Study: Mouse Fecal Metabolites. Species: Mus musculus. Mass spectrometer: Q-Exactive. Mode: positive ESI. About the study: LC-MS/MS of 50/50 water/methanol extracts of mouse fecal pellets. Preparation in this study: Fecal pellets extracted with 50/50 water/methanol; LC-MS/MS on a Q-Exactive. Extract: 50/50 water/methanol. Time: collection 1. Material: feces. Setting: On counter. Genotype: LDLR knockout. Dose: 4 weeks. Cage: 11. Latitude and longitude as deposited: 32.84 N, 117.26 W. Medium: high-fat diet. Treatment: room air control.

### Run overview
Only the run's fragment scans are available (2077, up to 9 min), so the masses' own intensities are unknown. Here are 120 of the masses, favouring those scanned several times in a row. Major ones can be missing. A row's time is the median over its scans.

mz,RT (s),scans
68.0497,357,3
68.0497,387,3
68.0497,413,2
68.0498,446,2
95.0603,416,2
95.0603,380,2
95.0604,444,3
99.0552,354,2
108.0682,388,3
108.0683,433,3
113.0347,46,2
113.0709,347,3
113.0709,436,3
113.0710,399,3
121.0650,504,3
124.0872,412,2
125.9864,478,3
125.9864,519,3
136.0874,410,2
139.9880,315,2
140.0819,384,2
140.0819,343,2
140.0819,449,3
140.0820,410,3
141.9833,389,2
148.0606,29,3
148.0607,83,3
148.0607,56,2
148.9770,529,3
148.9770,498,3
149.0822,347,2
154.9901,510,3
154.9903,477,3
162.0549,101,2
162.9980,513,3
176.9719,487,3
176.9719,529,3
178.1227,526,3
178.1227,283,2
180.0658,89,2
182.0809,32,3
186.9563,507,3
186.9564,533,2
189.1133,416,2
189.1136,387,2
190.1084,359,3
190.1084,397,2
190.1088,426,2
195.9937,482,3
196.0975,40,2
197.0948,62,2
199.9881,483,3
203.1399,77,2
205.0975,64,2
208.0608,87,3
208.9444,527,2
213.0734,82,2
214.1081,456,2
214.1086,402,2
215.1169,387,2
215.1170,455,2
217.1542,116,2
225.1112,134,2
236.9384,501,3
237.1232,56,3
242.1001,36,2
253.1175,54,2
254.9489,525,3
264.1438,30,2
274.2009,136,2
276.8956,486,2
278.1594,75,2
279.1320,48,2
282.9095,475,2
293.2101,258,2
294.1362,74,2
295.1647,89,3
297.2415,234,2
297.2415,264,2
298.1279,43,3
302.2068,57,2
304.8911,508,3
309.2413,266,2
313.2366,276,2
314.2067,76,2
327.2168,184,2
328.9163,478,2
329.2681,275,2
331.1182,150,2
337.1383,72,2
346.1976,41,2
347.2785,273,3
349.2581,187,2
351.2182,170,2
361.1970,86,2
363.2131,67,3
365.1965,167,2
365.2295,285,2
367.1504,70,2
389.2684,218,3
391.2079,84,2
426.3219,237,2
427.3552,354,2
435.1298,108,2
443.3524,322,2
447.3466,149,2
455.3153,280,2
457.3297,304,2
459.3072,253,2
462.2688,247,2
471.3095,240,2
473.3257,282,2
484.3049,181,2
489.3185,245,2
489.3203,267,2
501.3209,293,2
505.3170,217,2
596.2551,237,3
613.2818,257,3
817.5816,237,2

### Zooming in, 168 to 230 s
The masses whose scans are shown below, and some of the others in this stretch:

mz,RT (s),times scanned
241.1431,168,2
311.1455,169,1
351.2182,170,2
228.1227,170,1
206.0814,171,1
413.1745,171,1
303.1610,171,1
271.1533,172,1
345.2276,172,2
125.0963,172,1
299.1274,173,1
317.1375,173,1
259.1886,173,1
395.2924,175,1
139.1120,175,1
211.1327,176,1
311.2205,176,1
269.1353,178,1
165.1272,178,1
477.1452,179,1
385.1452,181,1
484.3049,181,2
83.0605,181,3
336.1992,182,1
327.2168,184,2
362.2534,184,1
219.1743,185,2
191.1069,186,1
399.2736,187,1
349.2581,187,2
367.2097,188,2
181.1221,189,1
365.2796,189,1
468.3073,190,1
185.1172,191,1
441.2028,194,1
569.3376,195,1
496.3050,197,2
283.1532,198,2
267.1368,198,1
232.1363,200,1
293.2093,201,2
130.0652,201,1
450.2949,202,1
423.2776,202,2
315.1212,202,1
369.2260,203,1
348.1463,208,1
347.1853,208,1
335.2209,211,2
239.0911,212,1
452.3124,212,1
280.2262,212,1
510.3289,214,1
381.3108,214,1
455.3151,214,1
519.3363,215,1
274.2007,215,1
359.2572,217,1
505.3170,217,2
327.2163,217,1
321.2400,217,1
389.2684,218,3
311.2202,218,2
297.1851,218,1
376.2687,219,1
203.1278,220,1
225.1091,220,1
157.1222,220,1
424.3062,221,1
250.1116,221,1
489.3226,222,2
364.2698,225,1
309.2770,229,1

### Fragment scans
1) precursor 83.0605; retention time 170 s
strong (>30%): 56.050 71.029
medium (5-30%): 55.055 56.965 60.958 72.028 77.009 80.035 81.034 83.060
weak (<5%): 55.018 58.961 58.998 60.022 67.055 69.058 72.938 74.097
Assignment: Composition C4H7N2+; not identified further. This scan alone may not settle the call. Some main peaks are unassigned, so the spectrum may be mixed.

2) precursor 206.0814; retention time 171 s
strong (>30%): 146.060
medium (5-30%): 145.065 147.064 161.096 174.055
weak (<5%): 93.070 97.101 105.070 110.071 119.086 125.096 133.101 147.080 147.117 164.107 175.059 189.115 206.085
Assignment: C11H12NO3+; most likely C11H11NO3 as [M+H]+. No structure assigned.
Peak formulas, by exact mass:
  145.065 C10H9O+
  146.060 C9H8NO+
  174.055 C10H8NO2+
Chance of each structure for C11H11NO3 [M+H]+:
  40% Methyl oxindole-3-acetate, COC(=O)CC1C(=O)Nc2ccccc21
  60% other

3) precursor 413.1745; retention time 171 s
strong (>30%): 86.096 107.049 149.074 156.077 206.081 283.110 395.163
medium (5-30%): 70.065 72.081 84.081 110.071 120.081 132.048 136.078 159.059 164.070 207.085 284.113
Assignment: C19H29N2O6S+; most likely C19H28N2O6S as [M+H]+. No structure assigned.
Peak formulas, by exact mass:
  70.065 C4H8N+
  72.081 C4H10N+
  84.081 C5H10N+
  86.096 C5H12N+
  107.049 C7H7O+
  120.081 C8H10N+
  132.048 C5H10NOS+
  149.074 C5H13N2OS+
  159.059 C6H11N2OS+
  164.070 C9H10NO2+
  206.081 C11H12NO3+
  395.163 C19H27N2O5S+
Chance of each structure for C19H28N2O6S [M+H]+:
  17% CC(C)(CO)C(O)C(=O)NCCC(=O)NCCSC(=O)Cc1ccc(O)cc1 (in silico)
  83% other

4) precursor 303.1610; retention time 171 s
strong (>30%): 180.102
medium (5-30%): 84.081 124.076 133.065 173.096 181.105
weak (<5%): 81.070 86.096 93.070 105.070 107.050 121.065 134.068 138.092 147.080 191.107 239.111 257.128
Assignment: Best ion formula, uncertain: C18H23O4+. This spectrum alone may not be enough to confirm it. Some main peaks are unassigned, so the spectrum may be mixed.

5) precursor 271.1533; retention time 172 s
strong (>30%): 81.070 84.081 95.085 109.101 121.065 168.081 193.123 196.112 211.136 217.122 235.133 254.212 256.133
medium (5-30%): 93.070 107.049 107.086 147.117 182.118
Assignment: Precursor loses 2 H2O to 235.133, 3 H2O to 217.122, C6H10O5 to 109.101. By mass alone: 147.117 C11H15+, 109.101 C8H13+, 107.086 C8H11+, 95.085 C7H11+, 93.070 C7H9+, 84.081 C5H10N+, 81.070 C6H9+.

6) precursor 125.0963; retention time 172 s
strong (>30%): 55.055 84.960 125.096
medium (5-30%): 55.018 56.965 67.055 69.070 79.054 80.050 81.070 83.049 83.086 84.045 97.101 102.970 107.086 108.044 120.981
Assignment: C8H13O+; most likely C8H12O as [M+H]+. No structure assigned.

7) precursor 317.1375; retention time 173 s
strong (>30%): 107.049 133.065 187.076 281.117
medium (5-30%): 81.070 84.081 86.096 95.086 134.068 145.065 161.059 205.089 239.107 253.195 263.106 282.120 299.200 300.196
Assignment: Precursor loses 2 H2O to 281.117, 3 H2O to 263.106. By mass alone: 95.086 C7H11+, 86.096 C5H12N+, 84.081 C5H10N+, 81.070 C6H9+.

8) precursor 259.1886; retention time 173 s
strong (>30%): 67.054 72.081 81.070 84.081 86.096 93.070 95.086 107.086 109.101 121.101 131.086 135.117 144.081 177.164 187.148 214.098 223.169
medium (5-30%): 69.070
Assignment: Precursor loses 2 H2O to 223.169. By mass alone: 109.101 C8H13+, 95.086 C7H11+, 86.096 C5H12N+, 84.081 C5H10N+, 81.070 C6H9+, 72.081 C4H10N+, 69.070 C5H9+, 67.054 C5H7+.

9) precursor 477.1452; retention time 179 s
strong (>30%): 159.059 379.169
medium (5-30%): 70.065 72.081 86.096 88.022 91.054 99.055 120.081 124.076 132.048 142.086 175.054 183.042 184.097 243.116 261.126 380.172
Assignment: C19H30N2O8PS+; most likely C19H29N2O8PS as [M+H]+. No structure assigned. Class: Carboxylic acids and derivatives.
Peak formulas, by exact mass:
  70.065 C4H8N+
  72.081 C4H10N+
  86.096 C5H12N+
  88.022 C3H6NS+
  91.054 C7H7+
  99.055 C4H7N2O+
  120.081 C8H10N+
  124.076 C7H10NO+
  132.048 C5H10NOS+
  142.086 C7H12NO2+
  159.059 C6H11N2OS+
  184.097 C9H14NO3+
  379.169 C19H27N2O4S+
Chance of each structure for C19H29N2O8PS [M+H]+:
  22% CC(C)(COP(=O)(O)O)C(O)C(=O)NCCC(=O)NCCSC(=O)Cc1ccccc1 (in silico)
  78% other

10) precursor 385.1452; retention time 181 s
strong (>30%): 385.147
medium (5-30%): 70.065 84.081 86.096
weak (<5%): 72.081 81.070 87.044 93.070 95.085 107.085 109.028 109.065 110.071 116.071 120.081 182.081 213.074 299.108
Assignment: Formula candidates: C13H25N2O11+ 0.21. By mass alone: 120.081 C8H10N+, 116.071 C5H10NO2+, 95.085 C7H11+, 93.070 C7H9+, 87.044 C4H7O2+, 86.096 C5H12N+, 84.081 C5H10N+, 81.070 C6H9+, 72.081 C4H10N+, 70.065 C4H8N+.

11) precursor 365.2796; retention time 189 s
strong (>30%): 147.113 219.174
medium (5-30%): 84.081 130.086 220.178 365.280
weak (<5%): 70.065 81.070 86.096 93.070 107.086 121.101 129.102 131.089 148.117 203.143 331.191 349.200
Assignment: C21H37N2O3+; most likely C21H36N2O3 as [M+H]+. No structure assigned. Class: Carboxylic acids and derivatives.
Peak formulas, by exact mass:
  84.081 C5H10N+
  86.096 C5H12N+
  130.086 C6H12NO2+
  147.113 C6H15N2O2+
  219.174 C15H23O+
  365.280 C21H37N2O3+ precursor
Chance of each structure for C21H36N2O3 [M+H]+:
  20% CC(C)(C)c1cc(CNCCCCC(N)C(=O)O)cc(C(C)(C)C)c1O (in silico)
  80% other

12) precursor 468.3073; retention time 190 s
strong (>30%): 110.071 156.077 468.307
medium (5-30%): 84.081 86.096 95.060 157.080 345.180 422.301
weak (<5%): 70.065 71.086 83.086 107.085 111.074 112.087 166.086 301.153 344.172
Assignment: C24H42N3O6+; most likely C24H41N3O6 as [M+H]+. No structure assigned. Class: Carboxylic acids and derivatives.
Peak formulas, by exact mass:
  70.065 C4H8N+
  84.081 C5H10N+
  86.096 C5H12N+
  95.060 C5H7N2+
  110.071 C5H8N3+
  156.077 C6H10N3O2+
  166.086 C9H12NO2+
  422.301 C23H40N3O4+
  468.307 C24H42N3O6+ precursor

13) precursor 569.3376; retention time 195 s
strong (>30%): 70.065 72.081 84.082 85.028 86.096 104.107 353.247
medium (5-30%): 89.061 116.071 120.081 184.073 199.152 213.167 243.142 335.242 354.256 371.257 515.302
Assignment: By mass alone: 120.081 C8H10N+, 116.071 C5H10NO2+, 104.107 C5H14NO+, 89.061 C4H9O2+, 86.096 C5H12N+, 85.028 C4H5O2+, 84.082 C5H10N+, 72.081 C4H10N+, 70.065 C4H8N+.

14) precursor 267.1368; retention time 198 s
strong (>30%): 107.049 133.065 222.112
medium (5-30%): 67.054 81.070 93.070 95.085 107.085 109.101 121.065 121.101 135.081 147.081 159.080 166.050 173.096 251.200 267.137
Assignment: Composition C18H19O2+; not identified further.
Peak formulas, by exact mass:
  67.054 C5H7+
  81.070 C6H9+
  93.070 C7H9+
  95.085 C7H11+
  107.049 C7H7O+
  107.085 C8H11+
  109.101 C8H13+
  121.065 C8H9O+
  121.101 C9H13+
  133.065 C9H9O+
  135.081 C9H11O+
  147.081 C10H11O+
  159.080 C11H11O+
  173.096 C12H13O+
  267.137 C18H19O2+ precursor

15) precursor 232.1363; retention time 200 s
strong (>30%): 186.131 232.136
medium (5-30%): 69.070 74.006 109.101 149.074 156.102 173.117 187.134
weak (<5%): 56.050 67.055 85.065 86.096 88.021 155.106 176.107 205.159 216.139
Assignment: C11H22NO2S+; most likely C11H21NO2S as [M+H]+. No structure assigned. Class: Carboxylic acids and derivatives.
Peak formulas, by exact mass:
  67.055 C5H7+
  69.070 C5H9+
  74.006 C2H4NS+
  109.101 C8H13+
  155.106 C9H15O2+
  156.102 C8H14NO2+
  186.131 C10H20NS+
  232.136 C11H22NO2S+ precursor

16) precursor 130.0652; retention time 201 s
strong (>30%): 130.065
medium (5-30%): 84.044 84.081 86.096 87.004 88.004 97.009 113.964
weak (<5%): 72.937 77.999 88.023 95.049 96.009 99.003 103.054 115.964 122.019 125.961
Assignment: Best ion formula, uncertain: C9H8N+. This spectrum alone may not be enough to confirm it.

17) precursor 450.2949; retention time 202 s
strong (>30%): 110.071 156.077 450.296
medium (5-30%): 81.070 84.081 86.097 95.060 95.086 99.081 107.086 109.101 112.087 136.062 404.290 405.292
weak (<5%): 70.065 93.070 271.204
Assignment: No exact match. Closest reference: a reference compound, CC12CCC(O)CC1CCC1C2C(O)CC2(C)C1CCC2(O)C(CO)NC(Cc1cnc[nH]1)C(=O)O ([M+H]+ 506.3225), shifted by -56.0262 (-C3H4O). So [M+H]+ of C24H39N3O5. The link is tentative.
Peak formulas, by exact mass:
  81.070 C6H9+
  93.070 C7H9+
  95.060 C5H7N2+
  95.086 C7H11+
  107.086 C8H11+
  109.101 C8H13+
  110.071 C5H8N3+
  112.087 C5H10N3+
  156.077 C6H10N3O2+
  404.290 C23H38N3O3+
  450.296 C24H40N3O5+ precursor

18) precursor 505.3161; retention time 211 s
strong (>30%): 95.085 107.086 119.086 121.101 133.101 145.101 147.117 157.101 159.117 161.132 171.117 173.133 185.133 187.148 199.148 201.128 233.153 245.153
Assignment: C29H45O7+; most likely C29H44O7 as [M+H]+. No structure assigned.
Peak formulas, by exact mass:
  95.085 C7H11+
  107.086 C8H11+
  119.086 C9H11+
  121.101 C9H13+
  133.101 C10H13+
  145.101 C11H13+
  147.117 C11H15+
  157.101 C12H13+
  159.117 C12H15+
  161.132 C12H17+
  171.117 C13H15+
  173.133 C13H17+
  185.133 C14H17+
  187.148 C14H19+
  199.148 C15H19+
  201.128 C14H17O+
  233.153 C15H21O2+
  245.153 C16H21O2+

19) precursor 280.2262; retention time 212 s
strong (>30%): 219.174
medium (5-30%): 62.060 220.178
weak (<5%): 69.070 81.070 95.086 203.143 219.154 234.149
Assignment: C17H30NO2+; most likely C17H29NO2 as [M+H]+. No structure assigned. Class: Benzene and substituted derivatives.
Peak formulas, by exact mass:
  62.060 C2H8NO+
  219.174 C15H23O+
Chance of each structure for C17H29NO2 [M+H]+:
  35% 2,6-ditert-butyl-4-[(2-hydroxyethylamino)methyl]phenol, CC(C)(C)c1cc(CNCCO)cc(C(C)(C)C)c1O
  65% other

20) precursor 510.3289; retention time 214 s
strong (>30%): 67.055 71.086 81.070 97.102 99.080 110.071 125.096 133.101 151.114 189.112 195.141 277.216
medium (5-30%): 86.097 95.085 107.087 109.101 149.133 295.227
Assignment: Composition C24H48NO10+; not identified further.
Peak formulas, by exact mass:
  67.055 C5H7+
  71.086 C5H11+
  81.070 C6H9+
  95.085 C7H11+
  97.102 C7H13+
  99.080 C6H11O+
  107.087 C8H11+
  109.101 C8H13+
  125.096 C8H13O+
  133.101 C10H13+
  149.133 C11H17+
  189.112 C9H17O4+
  277.216 C18H29O2+

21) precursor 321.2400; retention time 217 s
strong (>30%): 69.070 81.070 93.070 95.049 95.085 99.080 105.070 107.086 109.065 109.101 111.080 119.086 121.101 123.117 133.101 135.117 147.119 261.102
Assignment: Composition C20H33O3+; not identified further.
Peak formulas, by exact mass:
  69.070 C5H9+
  81.070 C6H9+
  93.070 C7H9+
  95.049 C6H7O+
  95.085 C7H11+
  99.080 C6H11O+
  105.070 C8H9+
  107.086 C8H11+
  109.065 C7H9O+
  109.101 C8H13+
  111.080 C7H11O+
  119.086 C9H11+
  121.101 C9H13+
  123.117 C9H15+
  133.101 C10H13+
  135.117 C10H15+

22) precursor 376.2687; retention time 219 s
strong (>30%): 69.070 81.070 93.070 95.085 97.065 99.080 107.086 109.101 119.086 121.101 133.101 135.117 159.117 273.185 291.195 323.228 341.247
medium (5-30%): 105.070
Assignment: Composition C19H38NO6+; not identified further.
Peak formulas, by exact mass:
  69.070 C5H9+
  81.070 C6H9+
  93.070 C7H9+
  95.085 C7H11+
  97.065 C6H9O+
  99.080 C6H11O+
  105.070 C8H9+
  107.086 C8H11+
  109.101 C8H13+
  119.086 C9H11+
  121.101 C9H13+
  133.101 C10H13+
  135.117 C10H15+
  159.117 C12H15+
  273.185 C18H25O2+
  291.195 C18H27O3+

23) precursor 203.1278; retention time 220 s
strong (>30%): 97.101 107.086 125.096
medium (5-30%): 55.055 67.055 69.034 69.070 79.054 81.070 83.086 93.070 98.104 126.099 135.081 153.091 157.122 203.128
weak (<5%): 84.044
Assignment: [M+H]+ of C10H18O4; best candidate, uncertain: COC(=O)CCCCCCCC(=O)O.
Peak formulas, by exact mass:
  55.055 C4H7+
  67.055 C5H7+
  69.034 C4H5O+
  69.070 C5H9+
  79.054 C6H7+
  81.070 C6H9+
  83.086 C6H11+
  93.070 C7H9+
  97.101 C7H13+
  107.086 C8H11+
  125.096 C8H13O+
  135.081 C9H11O+
  153.091 C9H13O2+
  157.122 C9H17O2+
  203.128 C10H19O4+ precursor
Chance of each structure for C10H18O4 [M+H]+:
  66% COC(=O)CCCCCCCC(=O)O
  9% Sebacic acid, O=C(O)CCCCCCCCC(=O)O
  25% other

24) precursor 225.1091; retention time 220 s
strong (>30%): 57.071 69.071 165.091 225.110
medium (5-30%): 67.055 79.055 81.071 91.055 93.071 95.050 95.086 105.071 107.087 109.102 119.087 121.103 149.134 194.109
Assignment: Comes out with scan 23, and the two masses fit one molecule, C10H18O4, as [M+H]+ there and [M+Na]+ here. [M+Na]+ of C10H18O4; best candidate, uncertain: COC(=O)CCCCCCCC(=O)O. This ion alone may not settle the call.
Peak formulas, by exact mass:
  57.071 C4H9+
  67.055 C5H7+
  69.071 C5H9+
  79.055 C6H7+
  81.071 C6H9+
  91.055 C7H7+
  93.071 C7H9+
  95.050 C6H7O+
  95.086 C7H11+
  105.071 C8H9+
  107.087 C8H11+
  109.102 C8H13+
  119.087 C9H11+
  165.091 C10H13O2+
  225.110 C10H18NaO4+ precursor

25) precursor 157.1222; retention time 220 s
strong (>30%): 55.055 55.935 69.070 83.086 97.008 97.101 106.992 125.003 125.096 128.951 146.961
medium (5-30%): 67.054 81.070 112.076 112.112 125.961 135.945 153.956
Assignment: Precursor loses CH4O to 125.096, C2H4O2 to 97.101. By mass alone: 112.112 C7H14N+, 97.101 C7H13+, 83.086 C6H11+, 81.070 C6H9+, 69.070 C5H9+, 67.054 C5H7+, 55.055 C4H7+.

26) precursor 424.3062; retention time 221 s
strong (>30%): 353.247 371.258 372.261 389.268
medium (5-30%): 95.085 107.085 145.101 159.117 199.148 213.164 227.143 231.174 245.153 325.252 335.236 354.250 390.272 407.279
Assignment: [M+NH4]+ of C24H38O5; probably 3-alpha-7-beta-12-keto, CC(CCC(=O)O)C1CCC2C3C(O)CC4CC(O)CCC4(C)C3CC(=O)C12C or a near isomer.
Peak formulas, by exact mass:
  95.085 C7H11+
  107.085 C8H11+
  145.101 C11H13+
  159.117 C12H15+
  199.148 C15H19+
  213.164 C16H21+
  227.143 C16H19O+
  231.174 C16H23O+
  325.252 C23H33O+
  335.236 C24H31O+
  353.247 C24H33O2+
  371.258 C24H35O3+
  389.268 C24H37O4+
  407.279 C24H39O5+
Chance of each structure for C24H38O5 [M+NH4]+:
  47% 3-alpha-7-beta-12-keto, CC(CCC(=O)O)C1CCC2C3C(O)CC4CC(O)CCC4(C)C3CC(=O)C12C
  5% CC(CCC(=O)O)C1CCC2C3C(=O)C(O)C4CC(O)CCC4(C)C3CCC12C
  4% 3alpha,12beta-Dihydroxy-11-oxo-5beta-cholan-24-oic Acid, CC(CCC(=O)O)C1CCC2C3CCC4CC(O)CCC4(C)C3C(=O)C(O)C12C
  3% CC(CCC(=O)O)C1CCC2C3OC(=O)CC4CC(O)CCC4(C)C3CCC12C
  3% CC(CCC(=O)O)C1CC(=O)C2C3CCC4CC(O)CCC4(C)C3CC(O)C12C
  38% other

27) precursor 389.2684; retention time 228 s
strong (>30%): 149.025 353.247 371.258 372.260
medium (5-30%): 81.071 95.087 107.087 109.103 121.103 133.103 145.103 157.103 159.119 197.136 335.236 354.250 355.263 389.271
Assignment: Comes out with scan 26, and together they fit one molecule, C24H38O5, as [M+NH4]+ there and [M+H-H2O]+ here. That would make the ion C24H37O4+.

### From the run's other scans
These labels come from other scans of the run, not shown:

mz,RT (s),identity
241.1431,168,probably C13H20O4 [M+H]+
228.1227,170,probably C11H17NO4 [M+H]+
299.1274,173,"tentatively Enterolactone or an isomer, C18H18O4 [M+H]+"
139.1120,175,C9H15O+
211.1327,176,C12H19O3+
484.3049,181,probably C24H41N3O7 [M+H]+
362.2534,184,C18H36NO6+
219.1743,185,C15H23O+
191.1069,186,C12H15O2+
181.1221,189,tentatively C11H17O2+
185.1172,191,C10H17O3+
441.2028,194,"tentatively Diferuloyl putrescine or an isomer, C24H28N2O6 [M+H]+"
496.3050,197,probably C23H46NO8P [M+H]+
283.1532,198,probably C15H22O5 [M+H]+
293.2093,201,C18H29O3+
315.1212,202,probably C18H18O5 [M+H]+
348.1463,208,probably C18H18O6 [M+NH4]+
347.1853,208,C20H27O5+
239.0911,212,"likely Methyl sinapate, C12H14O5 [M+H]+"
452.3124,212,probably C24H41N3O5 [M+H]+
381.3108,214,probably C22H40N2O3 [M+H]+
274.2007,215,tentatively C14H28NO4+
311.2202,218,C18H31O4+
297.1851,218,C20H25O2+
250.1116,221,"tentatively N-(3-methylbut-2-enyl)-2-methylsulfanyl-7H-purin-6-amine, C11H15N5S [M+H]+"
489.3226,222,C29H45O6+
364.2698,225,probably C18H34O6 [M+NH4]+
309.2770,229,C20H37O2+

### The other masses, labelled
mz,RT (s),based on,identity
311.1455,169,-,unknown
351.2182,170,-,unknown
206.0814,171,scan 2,probably C11H11NO3 [M+H]+
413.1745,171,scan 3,probably C19H28N2O6S [M+H]+
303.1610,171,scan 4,tentatively C18H23O4+ (the spectrum may be mixed)
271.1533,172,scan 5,unknown
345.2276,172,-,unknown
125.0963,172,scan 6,probably C8H12O [M+H]+
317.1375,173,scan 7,unknown
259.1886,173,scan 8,unknown
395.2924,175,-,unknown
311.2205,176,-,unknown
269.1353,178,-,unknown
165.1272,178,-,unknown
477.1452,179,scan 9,probably C19H29N2O8PS [M+H]+
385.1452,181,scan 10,unknown
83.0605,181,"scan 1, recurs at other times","probably C4H7N2+ (the spectrum may be mixed) (perhaps background, or a peak's tail)"
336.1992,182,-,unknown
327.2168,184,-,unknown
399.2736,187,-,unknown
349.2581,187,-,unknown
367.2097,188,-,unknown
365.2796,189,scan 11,probably C21H36N2O3 [M+H]+
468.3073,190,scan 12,probably C24H41N3O6 [M+H]+
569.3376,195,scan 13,unknown
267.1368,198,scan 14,C18H19O2+
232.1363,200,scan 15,probably C11H21NO2S [M+H]+
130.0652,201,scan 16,tentatively C9H8N+
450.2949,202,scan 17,probably C24H39N3O5 [M+H]+
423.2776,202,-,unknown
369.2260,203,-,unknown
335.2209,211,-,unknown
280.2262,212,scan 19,probably C17H29NO2 [M+H]+
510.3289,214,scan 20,C24H48NO10+
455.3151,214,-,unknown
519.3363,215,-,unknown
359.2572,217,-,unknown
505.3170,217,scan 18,probably C29H44O7 [M+H]+
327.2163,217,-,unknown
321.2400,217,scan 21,C20H33O3+
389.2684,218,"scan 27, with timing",probably [M+H-H2O]+ of the molecule that gives 424.3062 (likely 3-alpha-7-beta-12-keto or an isomer)
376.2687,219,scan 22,C19H38NO6+
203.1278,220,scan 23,"tentatively COC(=O)CCCCCCCC(=O)O, C10H18O4 [M+H]+"
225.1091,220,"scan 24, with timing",probably [M+Na]+ of the molecule that gives 203.1278 (tentatively COC(=O)CCCCCCCC(=O)O)
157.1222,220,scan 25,unknown
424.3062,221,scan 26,"likely 3-alpha-7-beta-12-keto or an isomer, C24H38O5 [M+NH4]+"

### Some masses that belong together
- At 220 s, 2 masses probably come from one molecule, tentatively COC(=O)CCCCCCCC(=O)O (C10H18O4): 203.1278 [M+H]+ and 225.1091 [M+Na]+.
- At 221 s, 2 masses probably come from one molecule, likely 3-alpha-7-beta-12-keto or an isomer (C24H38O5): 424.3062 [M+NH4]+ and 389.2684 [M+H-H2O]+.